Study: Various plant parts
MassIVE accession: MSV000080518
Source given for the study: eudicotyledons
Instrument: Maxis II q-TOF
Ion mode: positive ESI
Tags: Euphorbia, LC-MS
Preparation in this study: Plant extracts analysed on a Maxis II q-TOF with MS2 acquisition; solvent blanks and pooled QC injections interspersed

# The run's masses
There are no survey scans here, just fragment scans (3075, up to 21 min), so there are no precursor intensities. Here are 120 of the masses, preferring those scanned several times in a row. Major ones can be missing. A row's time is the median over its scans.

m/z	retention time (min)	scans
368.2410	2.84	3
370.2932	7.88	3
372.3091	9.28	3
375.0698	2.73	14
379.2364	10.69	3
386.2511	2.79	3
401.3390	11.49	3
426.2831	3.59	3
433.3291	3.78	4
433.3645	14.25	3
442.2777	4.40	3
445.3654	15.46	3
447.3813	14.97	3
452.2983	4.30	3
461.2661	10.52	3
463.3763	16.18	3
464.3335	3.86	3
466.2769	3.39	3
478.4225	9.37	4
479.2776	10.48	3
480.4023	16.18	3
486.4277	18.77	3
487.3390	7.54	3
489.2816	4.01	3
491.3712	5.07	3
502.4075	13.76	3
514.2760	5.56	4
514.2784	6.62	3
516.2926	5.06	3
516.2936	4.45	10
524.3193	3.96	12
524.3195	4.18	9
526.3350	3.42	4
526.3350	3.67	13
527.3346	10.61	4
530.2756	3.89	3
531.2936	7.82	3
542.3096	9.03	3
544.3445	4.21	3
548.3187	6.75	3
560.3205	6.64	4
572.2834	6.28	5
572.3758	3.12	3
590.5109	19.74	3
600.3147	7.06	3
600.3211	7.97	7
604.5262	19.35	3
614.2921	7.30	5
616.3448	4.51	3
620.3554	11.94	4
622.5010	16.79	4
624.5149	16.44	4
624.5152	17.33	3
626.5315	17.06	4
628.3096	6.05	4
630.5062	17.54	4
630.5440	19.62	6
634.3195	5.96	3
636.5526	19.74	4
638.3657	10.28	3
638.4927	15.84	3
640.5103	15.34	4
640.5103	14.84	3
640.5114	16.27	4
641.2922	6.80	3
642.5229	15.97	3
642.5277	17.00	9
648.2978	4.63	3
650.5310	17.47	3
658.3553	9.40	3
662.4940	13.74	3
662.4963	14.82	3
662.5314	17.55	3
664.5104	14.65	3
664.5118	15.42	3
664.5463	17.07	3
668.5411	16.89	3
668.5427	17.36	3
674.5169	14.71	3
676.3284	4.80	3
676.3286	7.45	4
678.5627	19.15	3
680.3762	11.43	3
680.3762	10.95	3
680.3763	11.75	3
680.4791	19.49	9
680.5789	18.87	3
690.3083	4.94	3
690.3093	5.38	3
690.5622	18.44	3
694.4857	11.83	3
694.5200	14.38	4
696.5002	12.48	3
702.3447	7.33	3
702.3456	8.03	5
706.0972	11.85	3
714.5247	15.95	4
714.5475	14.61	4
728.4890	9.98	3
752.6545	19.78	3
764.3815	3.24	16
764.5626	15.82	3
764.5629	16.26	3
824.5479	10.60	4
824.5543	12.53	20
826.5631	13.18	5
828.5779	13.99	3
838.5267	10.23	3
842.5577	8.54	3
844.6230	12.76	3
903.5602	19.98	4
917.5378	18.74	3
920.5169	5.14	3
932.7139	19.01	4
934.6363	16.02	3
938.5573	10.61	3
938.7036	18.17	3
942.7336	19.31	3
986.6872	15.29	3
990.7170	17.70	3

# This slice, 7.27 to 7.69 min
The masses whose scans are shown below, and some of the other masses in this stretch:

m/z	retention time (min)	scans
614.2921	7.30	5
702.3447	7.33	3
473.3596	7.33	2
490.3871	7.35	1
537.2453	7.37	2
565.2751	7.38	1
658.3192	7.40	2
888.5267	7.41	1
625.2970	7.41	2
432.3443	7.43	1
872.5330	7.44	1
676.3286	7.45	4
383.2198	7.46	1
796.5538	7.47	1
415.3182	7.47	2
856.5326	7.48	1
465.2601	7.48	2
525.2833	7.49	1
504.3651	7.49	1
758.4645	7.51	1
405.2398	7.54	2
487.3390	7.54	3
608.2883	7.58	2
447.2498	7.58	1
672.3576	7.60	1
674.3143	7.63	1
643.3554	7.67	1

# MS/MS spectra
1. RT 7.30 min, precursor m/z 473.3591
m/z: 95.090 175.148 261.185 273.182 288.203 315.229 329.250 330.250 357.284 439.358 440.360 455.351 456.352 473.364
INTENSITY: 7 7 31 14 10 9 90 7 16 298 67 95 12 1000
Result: The ion is C30H49O4+. A better scan would help confirm this.

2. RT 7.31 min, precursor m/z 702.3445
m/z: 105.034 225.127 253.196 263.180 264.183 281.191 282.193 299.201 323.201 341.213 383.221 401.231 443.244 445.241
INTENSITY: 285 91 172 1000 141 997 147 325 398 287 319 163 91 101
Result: The ion is C37H52NO12+.
Fragment ions: m/z 105.034 C7H5O+; m/z 225.127 C16H17O+; m/z 253.196 C19H25+; m/z 263.180 C20H23+; m/z 281.191 C20H25O+; m/z 299.201 C20H27O2+; m/z 323.201 C22H27O2+; m/z 341.213 C25H27N+•; m/z 383.221 C24H31O4+; m/z 401.231 C24H33O5+; m/z 445.241 C22H37O9+

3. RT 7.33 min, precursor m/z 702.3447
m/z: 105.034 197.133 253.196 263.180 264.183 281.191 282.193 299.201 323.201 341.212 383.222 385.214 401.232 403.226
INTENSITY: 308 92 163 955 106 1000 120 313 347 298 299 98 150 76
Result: Likely formula C37H48O12 ([M+NH4]+, ion C37H52NO12+).
Fragment ions: m/z 105.034 C7H5O+; m/z 253.196 C19H25+; m/z 263.180 C20H23+; m/z 281.191 C20H25O+; m/z 299.201 C20H27O2+; m/z 323.201 C22H27O2+; m/z 341.212 C22H29O3+; m/z 383.222 C24H31O4+; m/z 385.214 C27H29O2+; m/z 401.232 C24H33O5+; m/z 403.226 C27H31O3+

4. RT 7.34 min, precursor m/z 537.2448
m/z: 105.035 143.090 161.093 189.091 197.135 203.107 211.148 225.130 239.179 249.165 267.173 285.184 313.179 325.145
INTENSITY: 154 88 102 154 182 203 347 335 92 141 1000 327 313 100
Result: Tentative composition C31H37O8+.
Fragment ions: m/z 189.091 C12H13O2+; m/z 203.107 C13H15O2+; m/z 211.148 C16H19+; m/z 239.179 C18H23+; m/z 267.173 C19H23O+; m/z 285.184 C19H25O2+; m/z 313.179 C20H25O3+

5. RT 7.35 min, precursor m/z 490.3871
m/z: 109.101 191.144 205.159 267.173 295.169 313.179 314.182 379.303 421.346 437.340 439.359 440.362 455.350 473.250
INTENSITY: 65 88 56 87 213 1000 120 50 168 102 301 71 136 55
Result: Likely formula C30H48O4 ([M+NH4]+, ion C30H52NO4+). Much of the strong signal is not assigned to this ion.

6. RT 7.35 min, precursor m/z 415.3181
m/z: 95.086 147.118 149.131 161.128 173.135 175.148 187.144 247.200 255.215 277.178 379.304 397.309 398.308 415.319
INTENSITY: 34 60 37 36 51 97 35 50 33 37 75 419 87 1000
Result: The ion is C27H43O3+. A better scan would help confirm this.
Fragment ions: m/z 95.086 C7H11+; m/z 175.148 C13H19+; m/z 277.178 C17H25O3+; m/z 397.309 C27H41O2+ loss of H2O; m/z 415.319 C27H43O3+ precursor

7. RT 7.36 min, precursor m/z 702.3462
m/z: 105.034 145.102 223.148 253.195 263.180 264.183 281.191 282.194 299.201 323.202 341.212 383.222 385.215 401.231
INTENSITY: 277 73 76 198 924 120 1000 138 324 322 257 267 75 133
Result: The ion is C37H52NO12+. A better scan would help confirm this.

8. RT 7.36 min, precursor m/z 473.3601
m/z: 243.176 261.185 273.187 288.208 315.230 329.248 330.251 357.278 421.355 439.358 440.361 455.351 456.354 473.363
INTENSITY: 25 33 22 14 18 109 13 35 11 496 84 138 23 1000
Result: The ion is C30H49O4+.

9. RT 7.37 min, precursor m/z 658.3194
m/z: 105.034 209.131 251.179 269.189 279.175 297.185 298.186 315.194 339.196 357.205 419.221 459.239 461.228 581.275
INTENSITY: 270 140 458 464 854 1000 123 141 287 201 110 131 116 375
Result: Likely formula C35H44O11 ([M+NH4]+, ion C35H48NO11+).
Fragment ions: m/z 105.034 C7H5O+; m/z 209.131 C16H17+; m/z 251.179 C19H23+; m/z 269.189 C19H25O+; m/z 279.175 C20H23O+; m/z 297.185 C20H25O2+; m/z 315.194 C20H27O3+; m/z 339.196 C22H27O3+; m/z 357.205 C22H29O4+; m/z 419.221 C27H31O4+; m/z 581.275 C33H41O9+ loss of C2H7NO2

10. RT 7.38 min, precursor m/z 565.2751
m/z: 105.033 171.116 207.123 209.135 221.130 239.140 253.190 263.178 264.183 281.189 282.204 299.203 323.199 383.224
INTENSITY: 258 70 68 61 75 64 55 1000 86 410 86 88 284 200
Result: Likely formula C33H40O8 ([M+H]+, ion C33H41O8+). Class: Prenol lipids.
Fragment ions: m/z 105.033 C7H5O+; m/z 171.116 C13H15+; m/z 263.178 C20H23+; m/z 281.189 C20H25O+; m/z 323.199 C22H27O2+

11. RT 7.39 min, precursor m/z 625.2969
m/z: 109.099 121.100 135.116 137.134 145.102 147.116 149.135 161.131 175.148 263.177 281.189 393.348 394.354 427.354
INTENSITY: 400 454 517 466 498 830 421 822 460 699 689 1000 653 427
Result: Tentative composition C35H45O10+.

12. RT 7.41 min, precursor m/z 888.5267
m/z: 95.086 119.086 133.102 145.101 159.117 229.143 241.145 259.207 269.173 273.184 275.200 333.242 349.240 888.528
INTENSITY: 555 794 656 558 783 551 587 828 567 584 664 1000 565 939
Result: By mass alone: 95.086 C7H11+.

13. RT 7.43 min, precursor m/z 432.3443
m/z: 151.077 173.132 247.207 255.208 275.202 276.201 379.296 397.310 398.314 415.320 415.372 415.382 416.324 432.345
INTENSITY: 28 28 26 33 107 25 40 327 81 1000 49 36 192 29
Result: Tentative composition C27H46NO3+. Another ion of the same compound would help confirm this.
Fragment ions: m/z 379.296 C27H39O+ loss of 2 H2O + NH3; m/z 397.310 C27H41O2+ loss of H2O + NH3; m/z 415.320 C27H43O3+ loss of NH3; m/z 432.345 C27H46NO3+ precursor

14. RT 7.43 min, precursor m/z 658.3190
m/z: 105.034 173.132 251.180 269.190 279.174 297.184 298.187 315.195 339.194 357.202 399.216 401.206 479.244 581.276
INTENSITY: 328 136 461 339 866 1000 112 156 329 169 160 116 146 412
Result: Likely formula C35H44O11 ([M+NH4]+, ion C35H48NO11+).
Fragment ions: m/z 105.034 C7H5O+; m/z 173.132 C13H17+; m/z 251.180 C19H23+; m/z 269.190 C19H25O+; m/z 279.174 C20H23O+; m/z 297.184 C20H25O2+; m/z 315.195 C20H27O3+; m/z 339.194 C22H27O3+; m/z 399.216 C24H31O5+; m/z 581.276 C33H41O9+ loss of C2H7NO2

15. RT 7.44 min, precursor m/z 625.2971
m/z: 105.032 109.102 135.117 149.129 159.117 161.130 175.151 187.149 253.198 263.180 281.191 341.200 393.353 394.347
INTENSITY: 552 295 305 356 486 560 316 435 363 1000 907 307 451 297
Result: By mass alone: 109.102 C8H13+. Ranked ion formulas (unconfirmed): C30H50NaO10S+, score 0.12.

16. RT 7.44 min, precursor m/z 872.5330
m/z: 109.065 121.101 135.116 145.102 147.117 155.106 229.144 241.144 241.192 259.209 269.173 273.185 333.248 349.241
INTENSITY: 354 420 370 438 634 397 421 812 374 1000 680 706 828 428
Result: By mass alone: 109.065 C7H9O+.

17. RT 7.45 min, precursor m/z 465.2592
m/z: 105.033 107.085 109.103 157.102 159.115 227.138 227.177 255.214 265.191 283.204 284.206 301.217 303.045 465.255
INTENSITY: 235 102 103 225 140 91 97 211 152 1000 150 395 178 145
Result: Tentative composition C29H37O5+.
Fragment ions: m/z 105.033 C7H5O+; m/z 107.085 C8H11+; m/z 157.102 C12H13+; m/z 283.204 C20H27O+

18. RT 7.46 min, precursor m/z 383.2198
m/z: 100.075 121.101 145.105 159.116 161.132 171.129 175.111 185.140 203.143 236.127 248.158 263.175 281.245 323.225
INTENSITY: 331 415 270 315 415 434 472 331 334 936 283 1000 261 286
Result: No confident match or formula.

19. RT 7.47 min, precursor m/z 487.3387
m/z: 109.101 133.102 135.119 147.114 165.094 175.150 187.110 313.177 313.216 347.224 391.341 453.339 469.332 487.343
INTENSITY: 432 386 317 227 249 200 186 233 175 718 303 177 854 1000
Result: The ion is C30H47O5+. A better scan would help confirm this.

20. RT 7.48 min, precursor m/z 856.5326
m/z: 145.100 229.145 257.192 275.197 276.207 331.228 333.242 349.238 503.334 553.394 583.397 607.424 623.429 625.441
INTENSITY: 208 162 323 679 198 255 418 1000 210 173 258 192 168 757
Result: Not annotated.

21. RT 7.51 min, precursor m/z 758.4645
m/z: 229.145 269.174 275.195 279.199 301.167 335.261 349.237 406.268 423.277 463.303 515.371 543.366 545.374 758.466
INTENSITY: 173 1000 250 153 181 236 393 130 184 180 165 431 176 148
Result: Tentative composition C39H68NO13+. A better scan would help confirm this.
Fragment ions: m/z 229.145 C15H19NO+•; m/z 269.174 C15H25O4+; m/z 279.199 C20H25N+•; m/z 301.167 C18H23NO3+•; m/z 335.261 C24H33N+•; m/z 349.237 C21H33O4+; m/z 406.268 C24H38O5+•; m/z 463.303 C27H43O6+; m/z 515.371 C32H51O5+; m/z 758.466 C39H68NO13+ precursor

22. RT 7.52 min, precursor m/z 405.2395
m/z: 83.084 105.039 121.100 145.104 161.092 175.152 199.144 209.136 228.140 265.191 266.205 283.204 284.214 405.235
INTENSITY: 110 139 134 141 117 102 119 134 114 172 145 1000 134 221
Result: Tentative composition C27H33O3+.

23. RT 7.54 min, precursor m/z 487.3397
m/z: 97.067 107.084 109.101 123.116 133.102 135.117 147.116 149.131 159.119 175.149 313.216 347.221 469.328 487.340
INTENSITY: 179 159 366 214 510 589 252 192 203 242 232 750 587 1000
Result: The ion is C30H47O5+.
Fragment ions: m/z 107.084 C8H11+; m/z 109.101 C8H13+; m/z 123.116 C9H15+; m/z 149.131 C11H17+; m/z 313.216 C21H29O2+; m/z 347.221 C21H31O4+; m/z 469.328 C30H45O4+ loss of H2O; m/z 487.340 C30H47O5+ precursor

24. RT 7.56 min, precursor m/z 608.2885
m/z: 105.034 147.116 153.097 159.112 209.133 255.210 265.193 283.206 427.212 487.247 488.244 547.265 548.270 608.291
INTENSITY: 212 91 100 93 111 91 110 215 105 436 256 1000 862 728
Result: Neutral losses: C2H4O2 to 548.270.

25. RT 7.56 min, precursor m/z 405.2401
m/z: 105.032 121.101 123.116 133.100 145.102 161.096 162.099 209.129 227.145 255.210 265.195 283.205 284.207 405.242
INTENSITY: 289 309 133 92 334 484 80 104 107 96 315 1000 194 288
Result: The ion is C27H33O3+.
Fragment ions: m/z 105.032 C7H5O+; m/z 123.116 C9H15+; m/z 161.096 C11H13O+; m/z 255.210 C19H27+; m/z 265.195 C20H25+; m/z 283.205 C20H27O+; m/z 405.242 C27H33O3+ precursor

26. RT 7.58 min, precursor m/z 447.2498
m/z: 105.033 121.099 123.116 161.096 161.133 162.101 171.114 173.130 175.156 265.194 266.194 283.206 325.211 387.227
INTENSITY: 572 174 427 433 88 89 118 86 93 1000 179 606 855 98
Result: Tentative composition C29H35O4+.
Fragment ions: m/z 105.033 C7H5O+; m/z 123.116 C9H15+; m/z 161.096 C11H13O+; m/z 265.194 C20H25+; m/z 283.206 C20H27O+

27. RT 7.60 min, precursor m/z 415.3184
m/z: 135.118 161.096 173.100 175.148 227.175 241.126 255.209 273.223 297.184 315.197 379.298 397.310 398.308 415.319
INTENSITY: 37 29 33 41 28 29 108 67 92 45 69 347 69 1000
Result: Likely formula C27H42O3 ([M+H]+, ion C27H43O3+).
Fragment ions: m/z 161.096 C11H13O+; m/z 175.148 C13H19+; m/z 255.209 C19H27+; m/z 315.197 C20H27O3+; m/z 379.298 C27H39O+ loss of 2 H2O; m/z 397.310 C27H41O2+ loss of H2O; m/z 415.319 C27H43O3+ precursor

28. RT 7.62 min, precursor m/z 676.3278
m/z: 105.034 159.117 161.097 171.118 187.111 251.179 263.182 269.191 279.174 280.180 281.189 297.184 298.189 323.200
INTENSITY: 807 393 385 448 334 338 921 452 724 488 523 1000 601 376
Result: The ion is C35H50NO12+.
Fragment ions: m/z 105.034 C7H5O+; m/z 187.111 C13H15O+; m/z 251.179 C19H23+; m/z 269.191 C19H25O+; m/z 279.174 C20H23O+; m/z 280.180 C20H24O+•; m/z 281.189 C20H25O+; m/z 297.184 C20H25O2+; m/z 323.200 C22H27O2+

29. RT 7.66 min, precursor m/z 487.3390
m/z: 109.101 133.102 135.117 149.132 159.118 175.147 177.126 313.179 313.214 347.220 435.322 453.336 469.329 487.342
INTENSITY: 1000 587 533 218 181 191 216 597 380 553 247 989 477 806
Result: The ion is C30H47O5+.
Fragment ions: m/z 109.101 C8H13+; m/z 149.132 C11H17+; m/z 175.147 C13H19+; m/z 177.126 C12H17O+; m/z 313.179 C20H25O3+; m/z 313.214 C21H29O2+; m/z 347.220 C21H31O4+; m/z 469.329 C30H45O4+ loss of H2O; m/z 487.342 C30H47O5+ precursor

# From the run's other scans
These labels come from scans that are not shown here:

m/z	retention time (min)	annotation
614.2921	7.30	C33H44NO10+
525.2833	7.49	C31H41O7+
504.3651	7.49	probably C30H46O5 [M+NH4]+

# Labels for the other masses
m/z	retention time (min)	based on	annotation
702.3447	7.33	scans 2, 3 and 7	probably C37H48O12 [M+NH4]+
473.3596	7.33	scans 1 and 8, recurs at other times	probably C30H49O4+ (perhaps background, or a peak's tail)
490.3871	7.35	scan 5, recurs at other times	probably C30H48O4 [M+NH4]+ (the spectrum may be mixed) (perhaps background, or a peak's tail)
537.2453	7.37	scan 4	tentatively C31H37O8+
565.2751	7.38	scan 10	probably C33H40O8 [M+H]+
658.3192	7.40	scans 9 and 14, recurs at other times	probably C35H44O11 [M+NH4]+ (perhaps background, or a peak's tail)
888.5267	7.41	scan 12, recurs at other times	unknown (perhaps background, or a peak's tail)
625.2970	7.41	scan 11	tentatively C35H45O10+
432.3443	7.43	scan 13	tentatively C27H46NO3+
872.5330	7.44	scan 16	unknown
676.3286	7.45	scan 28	C35H50NO12+
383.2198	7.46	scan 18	unknown
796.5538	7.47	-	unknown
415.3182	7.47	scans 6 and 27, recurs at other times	probably C27H42O3 [M+H]+ (perhaps background, or a peak's tail)
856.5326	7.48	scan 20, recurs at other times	unknown (perhaps background, or a peak's tail)
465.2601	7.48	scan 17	tentatively C29H37O5+
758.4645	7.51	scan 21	tentatively C39H68NO13+
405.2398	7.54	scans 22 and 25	tentatively C27H33O3+
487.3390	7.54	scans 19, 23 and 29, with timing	probably [M+H]+ of the molecule that gives 504.3651 (C30H46O5)
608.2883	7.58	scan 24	unknown
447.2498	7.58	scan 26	tentatively C29H35O4+
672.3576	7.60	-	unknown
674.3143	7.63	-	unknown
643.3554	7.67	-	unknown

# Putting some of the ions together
- At 7.49 min, 2 masses probably come from one molecule, C30H46O5: 504.3651 [M+NH4]+ and 487.3390 [M+H]+.